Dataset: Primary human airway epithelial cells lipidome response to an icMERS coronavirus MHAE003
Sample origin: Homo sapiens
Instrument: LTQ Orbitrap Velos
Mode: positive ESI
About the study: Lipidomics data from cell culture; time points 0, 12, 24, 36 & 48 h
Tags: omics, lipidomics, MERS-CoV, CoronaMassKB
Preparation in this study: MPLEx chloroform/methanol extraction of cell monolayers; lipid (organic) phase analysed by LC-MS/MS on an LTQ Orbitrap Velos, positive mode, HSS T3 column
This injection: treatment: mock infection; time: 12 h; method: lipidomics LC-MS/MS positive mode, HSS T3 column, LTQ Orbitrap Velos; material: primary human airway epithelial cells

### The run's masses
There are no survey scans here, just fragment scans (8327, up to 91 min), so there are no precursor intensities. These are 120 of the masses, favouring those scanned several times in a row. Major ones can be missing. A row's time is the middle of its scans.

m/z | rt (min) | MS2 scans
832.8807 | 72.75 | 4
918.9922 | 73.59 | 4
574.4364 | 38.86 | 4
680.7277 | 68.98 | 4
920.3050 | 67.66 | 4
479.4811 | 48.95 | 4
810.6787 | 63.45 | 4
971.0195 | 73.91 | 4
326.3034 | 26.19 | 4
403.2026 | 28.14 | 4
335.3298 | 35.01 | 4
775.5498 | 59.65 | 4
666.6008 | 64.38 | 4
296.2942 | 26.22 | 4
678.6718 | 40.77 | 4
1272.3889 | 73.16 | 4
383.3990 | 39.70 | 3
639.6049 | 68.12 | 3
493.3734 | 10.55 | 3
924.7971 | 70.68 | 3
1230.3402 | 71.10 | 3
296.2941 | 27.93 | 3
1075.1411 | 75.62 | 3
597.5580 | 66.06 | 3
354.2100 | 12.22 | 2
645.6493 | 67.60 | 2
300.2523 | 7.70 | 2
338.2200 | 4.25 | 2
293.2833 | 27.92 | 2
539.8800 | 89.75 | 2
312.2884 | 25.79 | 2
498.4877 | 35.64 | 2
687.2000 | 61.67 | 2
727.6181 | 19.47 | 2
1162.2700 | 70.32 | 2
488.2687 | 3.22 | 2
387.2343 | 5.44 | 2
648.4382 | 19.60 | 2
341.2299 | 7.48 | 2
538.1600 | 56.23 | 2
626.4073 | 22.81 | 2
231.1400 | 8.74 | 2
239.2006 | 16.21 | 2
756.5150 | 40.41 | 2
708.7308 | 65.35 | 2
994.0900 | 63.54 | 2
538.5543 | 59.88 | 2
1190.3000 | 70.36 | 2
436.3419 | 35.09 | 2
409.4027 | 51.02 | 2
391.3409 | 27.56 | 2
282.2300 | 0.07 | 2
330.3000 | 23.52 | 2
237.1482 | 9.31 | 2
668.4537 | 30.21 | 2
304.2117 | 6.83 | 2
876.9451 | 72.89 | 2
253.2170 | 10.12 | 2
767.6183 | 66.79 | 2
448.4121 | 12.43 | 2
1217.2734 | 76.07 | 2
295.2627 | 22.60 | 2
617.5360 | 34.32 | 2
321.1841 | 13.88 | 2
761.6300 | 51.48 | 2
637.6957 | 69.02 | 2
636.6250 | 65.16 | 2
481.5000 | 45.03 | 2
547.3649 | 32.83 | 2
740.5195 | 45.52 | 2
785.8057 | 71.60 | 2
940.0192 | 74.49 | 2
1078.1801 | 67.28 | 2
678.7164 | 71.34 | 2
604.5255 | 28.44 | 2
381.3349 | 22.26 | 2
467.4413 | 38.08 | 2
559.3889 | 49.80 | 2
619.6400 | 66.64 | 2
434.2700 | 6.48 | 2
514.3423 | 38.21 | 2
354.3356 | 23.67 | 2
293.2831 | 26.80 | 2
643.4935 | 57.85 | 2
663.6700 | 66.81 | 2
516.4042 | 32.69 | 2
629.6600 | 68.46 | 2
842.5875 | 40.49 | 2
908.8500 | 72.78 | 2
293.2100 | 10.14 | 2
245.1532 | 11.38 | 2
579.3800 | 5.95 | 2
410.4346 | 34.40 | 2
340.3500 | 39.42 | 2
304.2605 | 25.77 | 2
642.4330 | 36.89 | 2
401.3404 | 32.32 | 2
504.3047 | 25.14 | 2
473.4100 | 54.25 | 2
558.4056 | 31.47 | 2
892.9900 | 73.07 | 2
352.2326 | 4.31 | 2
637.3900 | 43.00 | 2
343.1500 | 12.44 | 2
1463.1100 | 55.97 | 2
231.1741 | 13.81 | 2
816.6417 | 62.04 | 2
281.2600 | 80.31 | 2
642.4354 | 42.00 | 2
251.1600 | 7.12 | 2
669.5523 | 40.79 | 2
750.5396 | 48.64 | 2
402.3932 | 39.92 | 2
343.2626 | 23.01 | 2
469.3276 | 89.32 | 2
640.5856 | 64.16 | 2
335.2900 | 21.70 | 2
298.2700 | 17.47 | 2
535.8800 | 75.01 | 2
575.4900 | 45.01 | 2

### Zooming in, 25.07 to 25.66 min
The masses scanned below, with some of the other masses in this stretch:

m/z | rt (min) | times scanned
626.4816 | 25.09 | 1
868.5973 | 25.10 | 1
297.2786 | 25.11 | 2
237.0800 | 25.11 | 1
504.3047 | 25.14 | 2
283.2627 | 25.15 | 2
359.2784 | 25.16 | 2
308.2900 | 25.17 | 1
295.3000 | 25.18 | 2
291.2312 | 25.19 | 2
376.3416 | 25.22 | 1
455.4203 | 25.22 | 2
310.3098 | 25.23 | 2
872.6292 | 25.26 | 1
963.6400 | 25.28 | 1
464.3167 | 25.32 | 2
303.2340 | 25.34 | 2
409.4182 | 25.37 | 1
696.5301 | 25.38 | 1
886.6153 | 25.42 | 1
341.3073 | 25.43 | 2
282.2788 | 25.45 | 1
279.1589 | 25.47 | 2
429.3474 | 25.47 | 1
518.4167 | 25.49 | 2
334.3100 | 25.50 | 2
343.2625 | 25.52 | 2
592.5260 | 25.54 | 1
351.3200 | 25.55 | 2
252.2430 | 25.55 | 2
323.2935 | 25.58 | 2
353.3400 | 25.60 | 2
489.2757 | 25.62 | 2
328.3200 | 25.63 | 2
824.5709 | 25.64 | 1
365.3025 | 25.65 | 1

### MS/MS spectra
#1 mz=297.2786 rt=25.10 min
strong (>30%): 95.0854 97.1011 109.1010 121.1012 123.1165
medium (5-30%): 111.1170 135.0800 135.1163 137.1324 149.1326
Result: Likely formula C19H36O2 ([M+H]+, ion C19H37O2+). Confidence 0.80.
Assigned peaks: 95.0854 = C7H11+; 97.1011 = C7H13+; 109.1010 = C8H13+; 111.1170 = C8H15+; 121.1012 = C9H13+; 123.1165 = C9H15+; 135.1163 = C10H15+; 137.1324 = C10H17+; 149.1326 = C11H17+

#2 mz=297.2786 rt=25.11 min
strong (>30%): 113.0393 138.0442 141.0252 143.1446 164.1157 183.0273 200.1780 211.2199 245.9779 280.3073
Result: Composition C19H37O2+; not identified further. This scan alone may not settle the call. Some main peaks are unassigned, so the spectrum may be mixed.

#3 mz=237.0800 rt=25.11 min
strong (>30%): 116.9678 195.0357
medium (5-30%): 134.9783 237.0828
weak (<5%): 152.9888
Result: Likely inorganic or metal-containing ion. Confidence 0.93.

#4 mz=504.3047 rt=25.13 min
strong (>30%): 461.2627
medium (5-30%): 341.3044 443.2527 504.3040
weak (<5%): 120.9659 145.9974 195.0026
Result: Lipid LPE 18:0 (C23H48NO7P, [M+Na]+), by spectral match.
Assigned peaks: 145.9974 = C2H6NNaO3P+; 195.0026 = C3H9NaO6P+; 341.3044 = C21H41O3+; 443.2527 = C21H41NaO6P+; 461.2627 = C21H43NaO7P+; 504.3040 = precursor

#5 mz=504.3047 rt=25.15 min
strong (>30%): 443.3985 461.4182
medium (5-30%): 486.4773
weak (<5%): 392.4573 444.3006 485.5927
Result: Composition C23H48NNaO7P+; not identified further. This scan alone may not settle the call. Some main peaks are unassigned, so the spectrum may be mixed.

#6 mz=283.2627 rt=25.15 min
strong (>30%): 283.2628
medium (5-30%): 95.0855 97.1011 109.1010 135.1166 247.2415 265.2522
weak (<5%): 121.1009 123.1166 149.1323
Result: Likely formula C18H34O2 ([M+H]+, ion C18H35O2+). Confidence 0.91.
Assigned peaks: 95.0855 = C7H11+; 97.1011 = C7H13+; 109.1010 = C8H13+; 121.1009 = C9H13+; 123.1166 = C9H15+; 135.1166 = C10H15+; 149.1323 = C11H17+; 247.2415 = C18H31+; 265.2522 = C18H33O+; 283.2628 = precursor

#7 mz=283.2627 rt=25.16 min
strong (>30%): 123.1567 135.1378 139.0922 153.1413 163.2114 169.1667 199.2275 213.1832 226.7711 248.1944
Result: Composition C18H35O2+; not identified further. This scan alone may not settle the call. Some main peaks are unassigned, so the spectrum may be mixed.

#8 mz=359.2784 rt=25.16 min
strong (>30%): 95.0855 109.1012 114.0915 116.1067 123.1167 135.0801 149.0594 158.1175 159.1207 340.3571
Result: Ion formula probably C20H39O5+. This spectrum alone may not be enough to confirm it.

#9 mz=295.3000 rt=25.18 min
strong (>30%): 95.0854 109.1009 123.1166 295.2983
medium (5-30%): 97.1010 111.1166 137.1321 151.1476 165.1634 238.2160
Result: Ion formula probably C20H39O+. Confidence 0.90.
Assigned peaks: 95.0854 = C7H11+; 97.1010 = C7H13+; 109.1009 = C8H13+; 111.1166 = C8H15+; 123.1166 = C9H15+; 137.1321 = C10H17+; 151.1476 = C11H19+; 165.1634 = C12H21+; 295.2983 = precursor

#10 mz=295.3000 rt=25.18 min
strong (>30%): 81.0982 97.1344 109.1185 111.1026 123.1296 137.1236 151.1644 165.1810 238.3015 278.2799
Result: Ion formula probably C20H39O+. This scan alone may not settle the call. Some main peaks are unassigned, so the spectrum may be mixed.

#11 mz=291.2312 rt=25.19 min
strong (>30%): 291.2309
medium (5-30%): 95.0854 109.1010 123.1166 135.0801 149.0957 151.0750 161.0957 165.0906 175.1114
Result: Likely formula C19H30O2 ([M+H]+, ion C19H31O2+). Confidence 0.88.
Assigned peaks: 95.0854 = C7H11+; 109.1010 = C8H13+; 123.1166 = C9H15+; 135.0801 = C9H11O+; 149.0957 = C10H13O+; 151.0750 = C9H11O2+; 161.0957 = C11H13O+; 165.0906 = C10H13O2+; 175.1114 = C12H15O+; 291.2309 = precursor

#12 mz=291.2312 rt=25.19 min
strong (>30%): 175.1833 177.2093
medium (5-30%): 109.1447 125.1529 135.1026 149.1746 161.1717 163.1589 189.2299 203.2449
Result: Composition C19H31O2+; not identified further. This scan alone may not settle the call. Some main peaks are unassigned, so the spectrum may be mixed.

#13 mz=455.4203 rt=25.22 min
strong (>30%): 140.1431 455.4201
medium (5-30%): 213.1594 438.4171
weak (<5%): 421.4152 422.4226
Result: By mass alone: 140.1431 C9H18N+. Candidate ion formulas, none certain: C27H55N2O3+, score 0.32.

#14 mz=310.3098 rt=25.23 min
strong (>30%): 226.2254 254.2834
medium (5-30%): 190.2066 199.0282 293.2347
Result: Composition C20H40NO+; not identified further. Confidence 0.93.
Assigned peaks: 254.2834 = C17H36N+

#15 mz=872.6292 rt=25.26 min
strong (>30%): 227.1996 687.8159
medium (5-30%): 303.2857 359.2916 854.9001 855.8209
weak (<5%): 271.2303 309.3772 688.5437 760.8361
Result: [M+NH4]+ of C44H86O15; a weak lead is CCCCCCCCCCCC(=O)OCCOCCOCCOCCOCCOCCOCCOCCOCCOCCOCCOCCOC(=O)CCCCCCC or something close to it. This scan alone may not settle the call. Confidence 0.62.
Assigned peaks: 227.1996 = C14H27O2+; 359.2916 = C24H39O2+

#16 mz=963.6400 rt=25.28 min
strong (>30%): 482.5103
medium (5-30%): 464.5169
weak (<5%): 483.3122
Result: Ion formula probably C46H97N2O14P2+. Another ion of the same compound would help confirm this.

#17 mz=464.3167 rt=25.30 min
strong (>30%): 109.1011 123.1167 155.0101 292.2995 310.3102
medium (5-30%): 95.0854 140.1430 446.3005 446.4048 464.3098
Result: By mass alone: 140.1430 C9H18N+, 123.1167 C9H15+, 109.1011 C8H13+, 95.0854 C7H11+.

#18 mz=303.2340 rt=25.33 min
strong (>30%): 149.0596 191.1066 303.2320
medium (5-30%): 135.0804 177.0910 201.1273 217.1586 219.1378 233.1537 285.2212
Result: Unknown.

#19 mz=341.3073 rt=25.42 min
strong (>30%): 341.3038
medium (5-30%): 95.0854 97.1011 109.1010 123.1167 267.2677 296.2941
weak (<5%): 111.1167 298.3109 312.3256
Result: By mass alone: 123.1167 C9H15+, 111.1167 C8H15+, 109.1010 C8H13+, 97.1011 C7H13+, 95.0854 C7H11+.

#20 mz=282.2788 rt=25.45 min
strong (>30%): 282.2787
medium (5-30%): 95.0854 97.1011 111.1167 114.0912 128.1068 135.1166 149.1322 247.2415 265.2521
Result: A weak lead: FA 18:1 amide, C18H35NO, [M+H]+. Confidence 0.61.
Assigned peaks: 95.0854 = C7H11+; 97.1011 = C7H13+; 111.1167 = C8H15+; 114.0912 = C6H12NO+; 128.1068 = C7H14NO+; 135.1166 = C10H15+; 149.1322 = C11H17+; 247.2415 = C18H31+; 265.2521 = C18H33O+; 282.2787 = precursor

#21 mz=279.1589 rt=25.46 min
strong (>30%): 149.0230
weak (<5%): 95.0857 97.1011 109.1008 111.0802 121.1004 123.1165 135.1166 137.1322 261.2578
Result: Likely formula C16H22O4 ([M+H]+, ion C16H23O4+). Confidence 0.95. Likely class: Benzene and substituted derivatives.
Assigned peaks: 109.1008 = C8H13+; 149.0230 = C8H5O3+

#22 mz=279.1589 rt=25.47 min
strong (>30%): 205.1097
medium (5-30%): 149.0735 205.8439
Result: Composition C16H23O4+; not identified further. This scan alone may not settle the call. Some main peaks are unassigned, so the spectrum may be mixed.

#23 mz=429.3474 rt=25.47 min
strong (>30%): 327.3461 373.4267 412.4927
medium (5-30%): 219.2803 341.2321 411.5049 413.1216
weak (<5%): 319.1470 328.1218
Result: Ion formula probably C27H45N2O2+. This scan alone may not settle the call. Some main peaks are unassigned, so the spectrum may be mixed.

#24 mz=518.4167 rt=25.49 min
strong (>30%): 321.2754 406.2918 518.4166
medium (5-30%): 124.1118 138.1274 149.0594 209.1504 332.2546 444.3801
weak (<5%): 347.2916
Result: By mass alone: 138.1274 C9H16N+, 124.1118 C8H14N+.

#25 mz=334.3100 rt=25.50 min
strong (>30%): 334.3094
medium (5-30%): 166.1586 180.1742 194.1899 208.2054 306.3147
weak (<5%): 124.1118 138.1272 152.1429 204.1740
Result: Composition C22H40NO+; not identified further. Confidence 0.99.
Assigned peaks: 124.1118 = C8H14N+; 138.1272 = C9H16N+; 152.1429 = C10H18N+; 166.1586 = C11H20N+; 180.1742 = C12H22N+; 194.1899 = C13H24N+; 204.1740 = C14H22N+; 208.2054 = C14H26N+; 306.3147 = C21H40N+; 334.3094 = precursor

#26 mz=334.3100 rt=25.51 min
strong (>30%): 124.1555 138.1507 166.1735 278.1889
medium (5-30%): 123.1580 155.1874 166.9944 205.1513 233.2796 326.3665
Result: Composition C22H40NO+; not identified further. This scan alone may not settle the call. Some main peaks are unassigned, so the spectrum may be mixed.

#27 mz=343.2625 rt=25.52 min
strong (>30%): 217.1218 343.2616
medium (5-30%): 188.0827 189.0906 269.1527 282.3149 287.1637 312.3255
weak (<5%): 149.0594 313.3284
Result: Candidate ion formulas, none certain: C23H35O2+, score 0.41.

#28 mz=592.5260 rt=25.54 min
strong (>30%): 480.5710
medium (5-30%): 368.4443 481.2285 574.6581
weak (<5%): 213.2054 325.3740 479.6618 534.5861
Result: Likely inorganic or metal-containing ion. Confidence 0.65.

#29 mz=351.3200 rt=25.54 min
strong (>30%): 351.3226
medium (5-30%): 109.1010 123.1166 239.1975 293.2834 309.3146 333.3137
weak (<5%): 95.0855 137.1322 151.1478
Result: By mass alone: 151.1478 C11H19+, 137.1322 C10H17+, 123.1166 C9H15+, 109.1010 C8H13+, 95.0855 C7H11+.

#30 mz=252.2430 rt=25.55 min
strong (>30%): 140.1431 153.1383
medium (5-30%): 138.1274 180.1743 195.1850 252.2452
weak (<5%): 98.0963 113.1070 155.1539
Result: Likely formula C15H29N3 ([M+H]+, ion C15H30N3+). Confidence 0.98.
Assigned peaks: 98.0963 = C6H12N+; 138.1274 = C9H16N+; 140.1431 = C9H18N+; 153.1383 = C9H17N2+; 155.1539 = C9H19N2+; 180.1743 = C12H22N+; 195.1850 = C12H23N2+; 252.2452 = precursor

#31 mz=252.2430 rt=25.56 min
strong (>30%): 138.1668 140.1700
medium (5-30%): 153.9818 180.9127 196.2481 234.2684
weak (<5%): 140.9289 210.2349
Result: Composition C15H30N3+; not identified further. This scan alone may not settle the call. Some main peaks are unassigned, so the spectrum may be mixed.

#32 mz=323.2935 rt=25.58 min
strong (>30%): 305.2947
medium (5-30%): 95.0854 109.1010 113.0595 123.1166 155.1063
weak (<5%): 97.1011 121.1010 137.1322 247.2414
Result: Ion formula probably C21H39O2+. This scan alone may not settle the call. Some main peaks are unassigned, so the spectrum may be mixed.

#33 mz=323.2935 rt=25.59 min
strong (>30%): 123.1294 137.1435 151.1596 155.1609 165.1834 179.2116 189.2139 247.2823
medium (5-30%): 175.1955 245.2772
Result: Ion formula probably C21H39O2+. This scan alone may not settle the call. Some main peaks are unassigned, so the spectrum may be mixed.

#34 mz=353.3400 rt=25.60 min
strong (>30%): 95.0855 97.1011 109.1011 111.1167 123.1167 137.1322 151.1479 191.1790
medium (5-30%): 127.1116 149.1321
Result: Likely formula C23H44O2 ([M+H]+, ion C23H45O2+). Confidence 0.93.
Assigned peaks: 95.0855 = C7H11+; 97.1011 = C7H13+; 109.1011 = C8H13+; 111.1167 = C8H15+; 123.1167 = C9H15+; 127.1116 = C8H15O+; 137.1322 = C10H17+; 149.1321 = C11H17+; 151.1479 = C11H19+; 191.1790 = C14H23+

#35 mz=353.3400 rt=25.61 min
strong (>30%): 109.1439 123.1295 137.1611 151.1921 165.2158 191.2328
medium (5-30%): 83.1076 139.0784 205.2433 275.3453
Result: Composition C23H45O2+; not identified further. This scan alone may not settle the call. Some main peaks are unassigned, so the spectrum may be mixed.

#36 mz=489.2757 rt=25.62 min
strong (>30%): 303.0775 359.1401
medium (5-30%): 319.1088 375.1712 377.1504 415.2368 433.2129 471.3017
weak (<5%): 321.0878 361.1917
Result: Neutral losses: C4H8 to 433.2129. Candidate ion formulas, none certain: C28H42O5P+, score 0.24.

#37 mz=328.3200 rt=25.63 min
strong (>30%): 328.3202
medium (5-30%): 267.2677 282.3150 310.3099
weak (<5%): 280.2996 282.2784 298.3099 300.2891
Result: Likely formula C20H41NO2 ([M+H]+, ion C20H42NO2+). Confidence 0.99.
Assigned peaks: 267.2677 = C18H35O+; 280.2996 = C19H38N+; 282.2784 = C18H36NO+; 282.3150 = C19H40N+; 298.3099 = C19H40NO+; 300.2891 = C18H38NO2+; 310.3099 = C20H40NO+; 328.3202 = precursor
Candidates for C20H41NO2 [M+H]+, with the chance of each: NAE 18:0, CCCCCCCCCCCCCCCCCC(=O)NCCO: 0.14; none of these: 0.86

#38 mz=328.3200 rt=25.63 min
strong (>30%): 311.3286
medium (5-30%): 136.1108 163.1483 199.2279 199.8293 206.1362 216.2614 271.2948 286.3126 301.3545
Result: Composition C20H42NO2+; not identified further. Some main peaks are unassigned, so the spectrum may be mixed.

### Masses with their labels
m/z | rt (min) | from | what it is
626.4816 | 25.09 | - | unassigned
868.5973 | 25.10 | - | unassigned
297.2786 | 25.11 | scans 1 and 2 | probably C19H36O2 [M+H]+
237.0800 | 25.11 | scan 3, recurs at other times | probably an inorganic or metal-containing ion (perhaps background, or a peak's tail)
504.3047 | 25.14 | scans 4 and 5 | putatively LPE 18:0, C23H48NO7P [M+Na]+
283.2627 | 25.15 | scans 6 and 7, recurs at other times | probably C18H34O2 [M+H]+ (perhaps background, or a peak's tail)
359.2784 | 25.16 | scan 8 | tentatively C20H39O5+
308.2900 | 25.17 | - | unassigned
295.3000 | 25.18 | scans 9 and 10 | tentatively C20H39O+
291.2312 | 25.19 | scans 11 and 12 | probably C19H30O2 [M+H]+
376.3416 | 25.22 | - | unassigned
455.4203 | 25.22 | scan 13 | unassigned
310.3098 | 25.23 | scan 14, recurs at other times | C20H40NO+ (perhaps background, or a peak's tail)
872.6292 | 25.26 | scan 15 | tentatively CCCCCCCCCCCC(=O)OCCOCCOCCOCCOCCOCCOCCOCCOCCOCCOCCOCCOC(=O)CCCCCCC or an isomer, C44H86O15 [M+NH4]+, usually a lab contaminant
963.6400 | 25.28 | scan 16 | tentatively C46H97N2O14P2+
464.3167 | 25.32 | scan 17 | unassigned
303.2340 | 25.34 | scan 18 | unassigned
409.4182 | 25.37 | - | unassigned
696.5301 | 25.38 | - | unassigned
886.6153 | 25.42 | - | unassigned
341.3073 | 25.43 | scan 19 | unassigned
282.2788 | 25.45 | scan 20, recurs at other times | tentatively FA 18:1 amide, C18H35NO [M+H]+, usually a lab contaminant (perhaps background, or a peak's tail)
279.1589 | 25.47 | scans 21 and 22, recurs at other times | probably C16H22O4 [M+H]+ (perhaps background, or a peak's tail)
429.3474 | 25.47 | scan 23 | tentatively C27H45N2O2+ (the spectrum may be mixed)
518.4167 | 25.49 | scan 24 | unassigned
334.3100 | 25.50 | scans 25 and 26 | C22H40NO+
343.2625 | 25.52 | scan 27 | unassigned
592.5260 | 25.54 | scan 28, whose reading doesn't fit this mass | unassigned
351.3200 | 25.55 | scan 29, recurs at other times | unassigned (perhaps background, or a peak's tail)
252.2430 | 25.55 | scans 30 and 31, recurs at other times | probably C15H29N3 [M+H]+ (perhaps background, or a peak's tail)
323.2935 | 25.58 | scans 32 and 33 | tentatively C21H39O2+ (the spectrum may be mixed)
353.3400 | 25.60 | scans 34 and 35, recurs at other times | probably C23H44O2 [M+H]+ (perhaps background, or a peak's tail)
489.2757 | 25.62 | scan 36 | unassigned
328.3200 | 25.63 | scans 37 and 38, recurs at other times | probably C20H41NO2 [M+H]+ (perhaps background, or a peak's tail)
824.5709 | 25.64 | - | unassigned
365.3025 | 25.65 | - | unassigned